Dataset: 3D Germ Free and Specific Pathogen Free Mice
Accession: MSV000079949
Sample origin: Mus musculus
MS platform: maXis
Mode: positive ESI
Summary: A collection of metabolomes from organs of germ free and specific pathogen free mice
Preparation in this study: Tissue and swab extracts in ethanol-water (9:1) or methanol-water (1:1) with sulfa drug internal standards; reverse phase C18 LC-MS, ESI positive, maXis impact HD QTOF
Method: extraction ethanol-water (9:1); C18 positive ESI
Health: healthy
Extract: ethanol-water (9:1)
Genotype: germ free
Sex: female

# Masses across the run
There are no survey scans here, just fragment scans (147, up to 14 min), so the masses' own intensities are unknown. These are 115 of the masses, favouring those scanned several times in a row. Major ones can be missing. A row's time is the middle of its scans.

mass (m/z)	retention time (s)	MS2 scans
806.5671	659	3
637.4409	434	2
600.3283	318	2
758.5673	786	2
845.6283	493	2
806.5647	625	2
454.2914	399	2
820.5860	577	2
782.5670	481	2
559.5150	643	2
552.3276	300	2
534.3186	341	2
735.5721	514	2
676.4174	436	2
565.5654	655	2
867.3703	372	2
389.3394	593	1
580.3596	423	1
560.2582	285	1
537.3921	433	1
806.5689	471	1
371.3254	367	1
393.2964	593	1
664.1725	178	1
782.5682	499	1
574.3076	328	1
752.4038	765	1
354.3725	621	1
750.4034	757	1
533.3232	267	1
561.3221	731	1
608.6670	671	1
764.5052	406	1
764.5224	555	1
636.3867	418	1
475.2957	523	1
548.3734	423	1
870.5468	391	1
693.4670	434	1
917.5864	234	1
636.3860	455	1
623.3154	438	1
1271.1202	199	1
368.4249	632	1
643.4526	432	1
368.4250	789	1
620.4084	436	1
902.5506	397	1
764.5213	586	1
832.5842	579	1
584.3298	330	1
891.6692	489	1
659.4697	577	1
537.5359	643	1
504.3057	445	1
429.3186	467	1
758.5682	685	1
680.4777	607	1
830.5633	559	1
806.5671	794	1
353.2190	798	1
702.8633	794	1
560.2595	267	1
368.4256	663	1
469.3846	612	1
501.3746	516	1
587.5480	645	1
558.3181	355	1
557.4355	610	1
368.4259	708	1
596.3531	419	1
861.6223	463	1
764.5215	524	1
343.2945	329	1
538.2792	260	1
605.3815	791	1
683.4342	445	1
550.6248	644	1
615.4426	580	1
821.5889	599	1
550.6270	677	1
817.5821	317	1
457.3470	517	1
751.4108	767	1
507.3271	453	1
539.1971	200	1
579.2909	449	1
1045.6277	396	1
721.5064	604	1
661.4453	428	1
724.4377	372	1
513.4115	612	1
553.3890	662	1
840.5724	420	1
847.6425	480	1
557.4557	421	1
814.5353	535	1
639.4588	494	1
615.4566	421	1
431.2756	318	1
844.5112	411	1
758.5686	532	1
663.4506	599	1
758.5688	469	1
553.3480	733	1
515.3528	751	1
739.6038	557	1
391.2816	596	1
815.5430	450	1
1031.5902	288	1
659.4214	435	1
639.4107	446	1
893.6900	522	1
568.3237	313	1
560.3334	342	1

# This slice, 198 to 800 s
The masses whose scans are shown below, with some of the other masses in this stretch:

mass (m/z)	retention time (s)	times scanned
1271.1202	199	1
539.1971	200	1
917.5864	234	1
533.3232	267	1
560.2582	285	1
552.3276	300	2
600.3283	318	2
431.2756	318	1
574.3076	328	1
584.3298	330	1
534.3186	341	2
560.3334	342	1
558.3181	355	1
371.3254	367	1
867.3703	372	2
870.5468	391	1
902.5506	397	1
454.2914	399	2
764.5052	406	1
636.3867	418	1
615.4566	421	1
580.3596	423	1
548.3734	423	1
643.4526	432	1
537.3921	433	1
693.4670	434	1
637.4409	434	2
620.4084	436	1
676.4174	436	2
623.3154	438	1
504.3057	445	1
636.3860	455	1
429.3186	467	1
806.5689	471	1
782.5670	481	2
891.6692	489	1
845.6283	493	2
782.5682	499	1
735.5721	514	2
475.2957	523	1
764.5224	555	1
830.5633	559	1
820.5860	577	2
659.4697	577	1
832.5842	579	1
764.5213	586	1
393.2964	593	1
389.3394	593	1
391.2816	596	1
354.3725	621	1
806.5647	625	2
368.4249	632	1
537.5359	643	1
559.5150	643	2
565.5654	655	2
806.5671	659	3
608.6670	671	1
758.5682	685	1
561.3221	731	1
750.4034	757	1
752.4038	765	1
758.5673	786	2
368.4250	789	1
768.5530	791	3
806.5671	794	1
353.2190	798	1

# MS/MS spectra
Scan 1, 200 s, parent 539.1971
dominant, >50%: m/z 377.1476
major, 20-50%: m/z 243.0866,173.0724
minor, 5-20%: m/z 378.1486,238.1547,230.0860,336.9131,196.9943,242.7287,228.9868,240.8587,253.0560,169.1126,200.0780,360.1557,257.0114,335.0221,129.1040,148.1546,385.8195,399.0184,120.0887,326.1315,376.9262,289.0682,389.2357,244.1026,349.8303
Ion formula probably C23H31N4O11+.
Fragment ions: 360.1557: C18H22N3O5+ (C5H9NO6 lost); 335.0221: C9H9N3O11+•; 289.0682: C10H13N2O8+; 244.1026: C7H18NO8+; 238.1547: C12H20N3O2+; 200.0780: C8H12N2O4+•

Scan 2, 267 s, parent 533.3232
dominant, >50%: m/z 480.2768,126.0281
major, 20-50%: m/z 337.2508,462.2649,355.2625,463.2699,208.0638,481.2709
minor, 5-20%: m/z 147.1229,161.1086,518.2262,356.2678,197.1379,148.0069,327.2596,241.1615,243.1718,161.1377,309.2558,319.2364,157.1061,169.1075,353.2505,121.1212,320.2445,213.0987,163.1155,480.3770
Ion C26H49N2O7S+, likely [M+NH4]+ of C26H45NO7S; structure open.
Fragment ions: 481.2709: C25H41N2O5S+; 480.2768: C26H42NO5S+ (2 H2O + NH3 lost); 463.2699: C23H43O7S+ (C3H6N2 lost); 355.2625: C24H35O2+; 353.2505: C21H37O2S+ (C5H12N2O5 lost); 320.2445: C16H34NO5+; 319.2364: C19H31N2O2+; 309.2558: C23H33+; 243.1718: C12H23N2O3+; 241.1615: C14H25OS+; 213.0987: C10H15NO4+•; 208.0638: C7H14NO4S+; 163.1155: C8H19OS+; 148.0069: C4H6NO3S+
Possible structures for C26H45NO7S [M+NH4]+ (probability): taurohyocholic acid, CC(CCC(=O)NCCS(=O)(=O)O)C1CCC2C3C(O)C(O)C4CC(O)CCC4(C)C3CCC12C 0.14; Taurocholic acid, CC(CCC(=O)NCCS(=O)(=O)O)C1CCC2C3C(O)CC4CC(O)CCC4(C)C3CC(O)C12C 0.10; CC(CCC(=O)NCCS(=O)(=O)O)C1CCC2C3(O)CCC4CC(O)CCC4(C)C3CC(O)C12C 0.05; CC(CCC(=O)NCCS(=O)(=O)O)C1CCC2C3CC(O)C4CC(O)CCC4(C)C3CC(O)C12C 0.04; something else 0.67

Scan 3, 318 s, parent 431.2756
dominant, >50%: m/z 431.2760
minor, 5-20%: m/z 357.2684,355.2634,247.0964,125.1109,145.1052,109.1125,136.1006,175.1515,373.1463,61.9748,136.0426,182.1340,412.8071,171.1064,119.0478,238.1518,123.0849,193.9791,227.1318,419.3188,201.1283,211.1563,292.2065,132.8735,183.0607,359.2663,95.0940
Ion formula probably C24H40NaO5+. This scan alone may not settle the call. Much of the strong signal is not assigned to this ion.

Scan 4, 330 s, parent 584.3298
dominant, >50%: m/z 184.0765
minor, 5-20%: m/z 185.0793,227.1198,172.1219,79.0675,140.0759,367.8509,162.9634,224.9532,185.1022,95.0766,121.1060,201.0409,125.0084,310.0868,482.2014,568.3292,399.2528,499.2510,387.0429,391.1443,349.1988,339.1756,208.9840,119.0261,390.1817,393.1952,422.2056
Ion formula probably C30H51NO8P+. This scan alone may not settle the call.
Fragment ions: 349.1988: C20H29O5+; 208.9840: C5H6O7P+

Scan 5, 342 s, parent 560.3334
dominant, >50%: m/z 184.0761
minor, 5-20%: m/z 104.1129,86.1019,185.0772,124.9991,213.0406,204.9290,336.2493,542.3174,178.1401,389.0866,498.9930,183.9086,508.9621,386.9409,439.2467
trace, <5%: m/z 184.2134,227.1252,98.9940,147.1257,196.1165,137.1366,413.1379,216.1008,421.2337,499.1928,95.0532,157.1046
A weak lead: LPC 20:4;O, C28H50NO8P, [M+H]+.
Fragment ions: 439.2467: C20H40O8P+ (C8H11N lost); 421.2337: C20H38O7P+ (C8H13NO lost); 124.9991: C2H6O4P+

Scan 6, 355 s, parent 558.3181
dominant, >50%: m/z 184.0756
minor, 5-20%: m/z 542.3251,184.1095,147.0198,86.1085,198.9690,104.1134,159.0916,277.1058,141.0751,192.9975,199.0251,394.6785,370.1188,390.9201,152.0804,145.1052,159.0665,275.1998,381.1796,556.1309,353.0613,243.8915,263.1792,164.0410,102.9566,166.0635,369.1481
Ion formula probably C28H49NO8P+.
Fragment ions: 370.1188: C17H23O7P+•; 369.1481: C18H26O6P+ (C10H23NO2 lost); 275.1998: C18H27O2+; 263.1792: C20H23+; 184.1095: C6H19NO3P+; 166.0635: C5H13NO3P+; 147.0198: C5H8O3P+

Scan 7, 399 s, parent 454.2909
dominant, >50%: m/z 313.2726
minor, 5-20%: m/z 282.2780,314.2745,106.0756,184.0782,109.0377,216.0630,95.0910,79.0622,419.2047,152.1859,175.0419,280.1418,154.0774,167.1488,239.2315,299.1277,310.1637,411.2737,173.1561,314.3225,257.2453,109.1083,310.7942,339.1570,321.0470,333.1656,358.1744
Ion formula probably C21H45NO7P+. Class: Glycerophospholipids.
Fragment ions: 339.1570: C14H28O7P+ (C7H17N lost); 313.2726: C19H37O3+ (C2H8NO4P lost); 282.2780: C18H36NO+ (C3H9O6P lost); 216.0630: C5H15NO6P+

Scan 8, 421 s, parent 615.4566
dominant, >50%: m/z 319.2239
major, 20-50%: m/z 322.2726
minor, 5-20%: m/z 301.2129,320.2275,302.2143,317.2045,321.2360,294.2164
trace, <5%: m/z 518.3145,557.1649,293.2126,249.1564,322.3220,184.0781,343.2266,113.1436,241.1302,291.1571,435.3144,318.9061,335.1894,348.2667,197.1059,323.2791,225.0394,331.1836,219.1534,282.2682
Ion formula probably C36H64NaO6+. This scan alone may not settle the call.
Fragment ions: 319.2239: C18H32NaO3+; 301.2129: C18H30NaO2+; 293.2126: C18H29O3+

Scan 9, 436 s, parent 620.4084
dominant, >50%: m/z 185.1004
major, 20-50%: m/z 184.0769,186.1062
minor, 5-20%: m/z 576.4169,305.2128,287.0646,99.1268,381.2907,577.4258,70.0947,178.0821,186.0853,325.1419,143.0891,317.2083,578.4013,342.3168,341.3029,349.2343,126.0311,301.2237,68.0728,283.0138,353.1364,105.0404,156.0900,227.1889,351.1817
Precursor loses C2H2O to 578.4013, CO2 to 576.4169.

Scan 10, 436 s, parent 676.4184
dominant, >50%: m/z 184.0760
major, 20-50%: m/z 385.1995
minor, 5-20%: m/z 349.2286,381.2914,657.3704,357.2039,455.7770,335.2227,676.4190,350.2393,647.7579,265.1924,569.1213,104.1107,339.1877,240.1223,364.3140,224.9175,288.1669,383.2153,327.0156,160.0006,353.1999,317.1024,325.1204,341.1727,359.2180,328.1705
A weak lead: PS 28:2, C34H62NO10P, [M+H]+.
Fragment ions: 676.4190: C34H63NO10P+ precursor; 385.1995: C16H34O8P+; 359.2180: C15H36O7P+; 335.2227: C20H31O4+; 328.1705: C23H22NO+; 317.1024: C17H17O6+; 265.1924: C13H30O3P+; 240.1223: C12H18NO4+; 160.0006: CH7NO6P+

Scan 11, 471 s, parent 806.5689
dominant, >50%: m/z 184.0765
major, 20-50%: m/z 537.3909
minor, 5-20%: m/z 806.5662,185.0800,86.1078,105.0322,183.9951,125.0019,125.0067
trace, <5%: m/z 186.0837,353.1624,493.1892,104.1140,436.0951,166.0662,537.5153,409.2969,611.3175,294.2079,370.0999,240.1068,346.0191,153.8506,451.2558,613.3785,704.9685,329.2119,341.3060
Ion C46H81NO8P+, likely [M+H]+ of C46H80NO8P; structure open. Class: Glycerophospholipids.
Fragment ions: 806.5662: C46H81NO8P+ precursor; 294.2079: C17H28NO3+; 166.0662: C12H8N+

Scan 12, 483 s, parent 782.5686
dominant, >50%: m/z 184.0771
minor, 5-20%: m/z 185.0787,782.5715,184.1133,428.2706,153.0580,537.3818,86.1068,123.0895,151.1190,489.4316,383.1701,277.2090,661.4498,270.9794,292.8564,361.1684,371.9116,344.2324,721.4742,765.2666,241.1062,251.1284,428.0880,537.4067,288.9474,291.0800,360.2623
The ion is C44H81NO8P+.

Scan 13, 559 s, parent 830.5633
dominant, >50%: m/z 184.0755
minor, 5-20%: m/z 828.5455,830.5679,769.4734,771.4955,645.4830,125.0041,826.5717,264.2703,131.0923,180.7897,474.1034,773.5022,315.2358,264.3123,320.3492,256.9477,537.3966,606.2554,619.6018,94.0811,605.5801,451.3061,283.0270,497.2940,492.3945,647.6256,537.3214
Ion formula probably C48H81NO8P+. This scan alone may not settle the call.
Fragment ions: 830.5679: C48H81NO8P+ precursor; 771.4955: C45H72O8P+ (C3H9N lost); 645.4830: C36H70O7P+ (C12H11NO lost); 537.3966: C35H53O4+

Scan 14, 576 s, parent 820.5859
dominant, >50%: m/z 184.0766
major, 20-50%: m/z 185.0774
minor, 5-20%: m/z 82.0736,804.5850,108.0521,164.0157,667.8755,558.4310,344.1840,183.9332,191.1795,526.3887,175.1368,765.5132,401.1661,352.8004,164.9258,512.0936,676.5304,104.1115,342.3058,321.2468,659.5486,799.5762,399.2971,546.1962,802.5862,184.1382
Ion formula probably C47H83NO8P+.
Fragment ions: 558.4310: C31H61NO5P+; 191.1795: C14H23+

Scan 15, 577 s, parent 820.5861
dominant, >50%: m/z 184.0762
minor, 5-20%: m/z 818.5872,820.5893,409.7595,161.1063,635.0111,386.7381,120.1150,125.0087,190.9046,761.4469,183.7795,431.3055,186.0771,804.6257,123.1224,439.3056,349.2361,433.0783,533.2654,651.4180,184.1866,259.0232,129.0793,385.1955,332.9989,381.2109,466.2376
Ion formula probably C47H83NO8P+.
Fragment ions: 466.2376: C24H37NO6P+; 385.1955: C30H25+; 349.2361: C21H33O4+; 186.0771: C8H12NO4+

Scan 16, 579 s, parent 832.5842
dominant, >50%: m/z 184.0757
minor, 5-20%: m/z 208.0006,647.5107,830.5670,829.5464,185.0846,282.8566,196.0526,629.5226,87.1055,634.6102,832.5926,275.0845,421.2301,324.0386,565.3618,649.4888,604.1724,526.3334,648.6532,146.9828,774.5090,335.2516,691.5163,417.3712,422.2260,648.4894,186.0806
Ion C48H83NO8P+, likely [M+H]+ of C48H82NO8P; structure open.
Fragment ions: 832.5926: C48H83NO8P+ precursor; 774.5090: C44H73NO8P+ (C4H10 lost); 417.3712: C28H49O2+; 324.0386: C14H13O7P+•; 208.0006: C5H7NO6P+; 185.0846: C12H11NO+•

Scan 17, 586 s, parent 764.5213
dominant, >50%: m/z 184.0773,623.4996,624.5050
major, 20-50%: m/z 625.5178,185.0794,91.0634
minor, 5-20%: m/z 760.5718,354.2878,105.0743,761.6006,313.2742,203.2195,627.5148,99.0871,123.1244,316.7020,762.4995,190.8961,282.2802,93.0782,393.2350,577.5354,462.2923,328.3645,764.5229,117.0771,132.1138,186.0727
Ion formula probably C43H75NO8P+.

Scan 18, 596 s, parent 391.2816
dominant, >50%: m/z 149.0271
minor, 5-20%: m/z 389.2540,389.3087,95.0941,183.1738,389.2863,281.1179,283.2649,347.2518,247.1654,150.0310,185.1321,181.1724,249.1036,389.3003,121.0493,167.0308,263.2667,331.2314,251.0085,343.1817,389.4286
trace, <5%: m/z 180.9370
The ion is C24H39O4+. This scan alone may not settle the call. Much of the strong signal is not assigned to this ion.

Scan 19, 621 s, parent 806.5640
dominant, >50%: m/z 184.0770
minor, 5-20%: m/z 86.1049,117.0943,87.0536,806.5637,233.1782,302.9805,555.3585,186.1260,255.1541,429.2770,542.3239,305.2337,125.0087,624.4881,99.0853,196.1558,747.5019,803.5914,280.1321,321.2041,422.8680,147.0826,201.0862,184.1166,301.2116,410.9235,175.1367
Ion formula probably C46H81NO8P+. This scan alone may not settle the call.

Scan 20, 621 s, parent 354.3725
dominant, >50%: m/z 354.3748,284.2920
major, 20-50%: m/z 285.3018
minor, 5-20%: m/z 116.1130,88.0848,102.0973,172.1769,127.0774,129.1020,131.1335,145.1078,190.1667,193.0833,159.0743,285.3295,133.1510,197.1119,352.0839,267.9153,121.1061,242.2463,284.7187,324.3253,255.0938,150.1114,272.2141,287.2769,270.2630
The ion is C23H48NO+. This scan alone may not settle the call.

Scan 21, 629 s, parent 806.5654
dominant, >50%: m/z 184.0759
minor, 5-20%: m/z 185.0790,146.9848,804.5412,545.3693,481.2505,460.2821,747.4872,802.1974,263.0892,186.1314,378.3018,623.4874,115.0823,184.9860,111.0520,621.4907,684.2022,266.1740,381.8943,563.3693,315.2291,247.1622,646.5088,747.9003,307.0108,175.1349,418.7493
Ion C46H81NO8P+, likely [M+H]+ of C46H80NO8P; structure open. Class: Glycerophospholipids.
Fragment ions: 563.3693: C29H56O8P+; 460.2821: C23H43NO6P+; 378.3018: C23H40NO3+; 266.1740: C15H24NO3+; 263.0892: C7H20O8P+; 146.9848: C4H4O4P+

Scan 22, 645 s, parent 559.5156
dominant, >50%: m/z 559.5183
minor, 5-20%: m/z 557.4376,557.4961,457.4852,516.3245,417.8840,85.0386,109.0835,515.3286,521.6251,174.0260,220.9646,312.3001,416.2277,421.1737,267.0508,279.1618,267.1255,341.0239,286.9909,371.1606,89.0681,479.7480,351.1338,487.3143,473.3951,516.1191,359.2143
Ion formula probably C34H68N2NaO2+. This ion alone may not settle the call.

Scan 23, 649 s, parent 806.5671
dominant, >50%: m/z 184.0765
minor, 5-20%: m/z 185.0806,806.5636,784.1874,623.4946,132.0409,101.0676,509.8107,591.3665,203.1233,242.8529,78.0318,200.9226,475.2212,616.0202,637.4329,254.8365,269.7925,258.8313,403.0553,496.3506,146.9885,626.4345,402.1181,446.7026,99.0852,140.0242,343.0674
Ion C46H81NO8P+, likely [M+H]+ of C46H80NO8P; structure open. Class: Glycerophospholipids.

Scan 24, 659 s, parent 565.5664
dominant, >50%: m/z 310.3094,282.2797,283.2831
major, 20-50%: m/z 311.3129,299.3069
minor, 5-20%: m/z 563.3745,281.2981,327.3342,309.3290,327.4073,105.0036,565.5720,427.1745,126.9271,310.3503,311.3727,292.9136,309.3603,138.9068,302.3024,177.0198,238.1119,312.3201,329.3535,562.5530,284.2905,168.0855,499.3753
The ion is C36H73N2O2+. This scan alone may not settle the call.
Fragment ions: 565.5720: C36H73N2O2+ precursor; 329.3535: C20H45N2O+; 310.3094: C20H40NO+; 299.3069: C18H39N2O+; 282.2797: C18H36NO+

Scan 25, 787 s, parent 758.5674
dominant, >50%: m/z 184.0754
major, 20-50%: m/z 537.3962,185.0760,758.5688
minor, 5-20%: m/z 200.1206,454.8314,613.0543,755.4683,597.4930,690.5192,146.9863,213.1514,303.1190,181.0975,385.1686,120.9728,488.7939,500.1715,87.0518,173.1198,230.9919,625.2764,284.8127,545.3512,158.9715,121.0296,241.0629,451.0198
Ion C42H81NO8P+, likely [M+H]+ of C42H80NO8P; structure open.

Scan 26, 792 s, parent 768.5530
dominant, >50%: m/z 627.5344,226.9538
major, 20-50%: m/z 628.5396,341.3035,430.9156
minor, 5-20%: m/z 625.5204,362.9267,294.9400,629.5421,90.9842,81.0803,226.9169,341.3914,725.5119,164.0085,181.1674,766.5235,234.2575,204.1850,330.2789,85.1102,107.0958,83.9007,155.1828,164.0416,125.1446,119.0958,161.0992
Ion C43H79NO8P+, likely [M+H]+ of C43H78NO8P; structure open.

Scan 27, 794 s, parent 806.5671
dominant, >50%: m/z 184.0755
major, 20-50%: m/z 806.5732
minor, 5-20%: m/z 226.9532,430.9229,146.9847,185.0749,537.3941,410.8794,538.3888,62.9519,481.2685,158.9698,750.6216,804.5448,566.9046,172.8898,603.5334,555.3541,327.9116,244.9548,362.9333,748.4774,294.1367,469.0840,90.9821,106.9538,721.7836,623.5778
Ion C46H81NO8P+, likely [M+H]+ of C46H80NO8P; structure open. Class: Glycerophospholipids.
Fragment ions: 806.5732: C46H81NO8P+ precursor; 623.5778: C43H75O2+ (C3H6NO6P lost); 603.5334: C39H71O4+; 481.2685: C26H42O6P+; 158.9698: CH4O7P+; 146.9847: C4H4O4P+; 106.9538: CO4P+

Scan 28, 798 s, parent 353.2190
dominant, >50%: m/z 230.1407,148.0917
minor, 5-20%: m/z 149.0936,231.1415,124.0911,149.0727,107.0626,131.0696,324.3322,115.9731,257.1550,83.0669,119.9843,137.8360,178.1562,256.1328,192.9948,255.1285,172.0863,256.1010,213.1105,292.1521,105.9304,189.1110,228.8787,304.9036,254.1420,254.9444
Unknown.

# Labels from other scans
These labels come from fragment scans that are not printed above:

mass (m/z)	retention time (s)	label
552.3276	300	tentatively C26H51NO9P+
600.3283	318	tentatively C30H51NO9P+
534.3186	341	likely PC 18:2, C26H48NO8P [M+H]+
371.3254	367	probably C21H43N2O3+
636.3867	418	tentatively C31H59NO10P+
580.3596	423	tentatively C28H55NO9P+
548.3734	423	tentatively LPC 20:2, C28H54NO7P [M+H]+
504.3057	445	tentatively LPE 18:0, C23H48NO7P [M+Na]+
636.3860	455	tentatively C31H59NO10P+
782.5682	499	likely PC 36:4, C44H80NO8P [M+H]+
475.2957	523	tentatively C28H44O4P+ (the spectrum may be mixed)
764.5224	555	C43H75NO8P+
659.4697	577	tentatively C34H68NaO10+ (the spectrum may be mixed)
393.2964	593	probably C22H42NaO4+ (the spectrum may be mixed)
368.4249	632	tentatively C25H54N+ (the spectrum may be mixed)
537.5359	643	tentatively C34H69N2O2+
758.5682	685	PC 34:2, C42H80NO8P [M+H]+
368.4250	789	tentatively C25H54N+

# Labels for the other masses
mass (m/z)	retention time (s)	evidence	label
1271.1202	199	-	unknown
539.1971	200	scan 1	tentatively C23H31N4O11+
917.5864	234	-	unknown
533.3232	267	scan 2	probably C26H45NO7S [M+NH4]+
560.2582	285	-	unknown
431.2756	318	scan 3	tentatively C24H40NaO5+ (the spectrum may be mixed)
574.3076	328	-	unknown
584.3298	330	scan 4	tentatively C30H51NO8P+
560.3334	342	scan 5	tentatively LPC 20:4;O, C28H50NO8P [M+H]+
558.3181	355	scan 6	tentatively C28H49NO8P+
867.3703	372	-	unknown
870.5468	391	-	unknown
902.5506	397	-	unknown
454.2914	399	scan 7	tentatively C21H45NO7P+
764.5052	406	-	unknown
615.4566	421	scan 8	tentatively C36H64NaO6+
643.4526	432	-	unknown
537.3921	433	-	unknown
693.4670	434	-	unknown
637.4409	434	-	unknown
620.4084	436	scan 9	unknown
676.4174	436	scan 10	tentatively PS 28:2, C34H62NO10P [M+H]+
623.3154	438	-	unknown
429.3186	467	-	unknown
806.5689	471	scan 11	probably C46H80NO8P [M+H]+
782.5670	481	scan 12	probably C44H81NO8P+
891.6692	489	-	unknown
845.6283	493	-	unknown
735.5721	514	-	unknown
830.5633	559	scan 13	tentatively C48H81NO8P+
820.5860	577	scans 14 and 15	tentatively C47H83NO8P+
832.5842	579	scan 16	probably C48H82NO8P [M+H]+
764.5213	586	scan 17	tentatively C43H75NO8P+
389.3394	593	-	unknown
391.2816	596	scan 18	probably C24H39O4+ (the spectrum may be mixed)
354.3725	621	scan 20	probably C23H48NO+
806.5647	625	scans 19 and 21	probably C46H80NO8P [M+H]+
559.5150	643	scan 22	tentatively C34H68N2NaO2+
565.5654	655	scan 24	probably C36H73N2O2+
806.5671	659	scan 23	probably C46H80NO8P [M+H]+
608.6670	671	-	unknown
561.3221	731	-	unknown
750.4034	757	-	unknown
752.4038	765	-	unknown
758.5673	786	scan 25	probably C42H80NO8P [M+H]+
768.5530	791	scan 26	probably C43H78NO8P [M+H]+
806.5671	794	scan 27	probably C46H80NO8P [M+H]+
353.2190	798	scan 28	unknown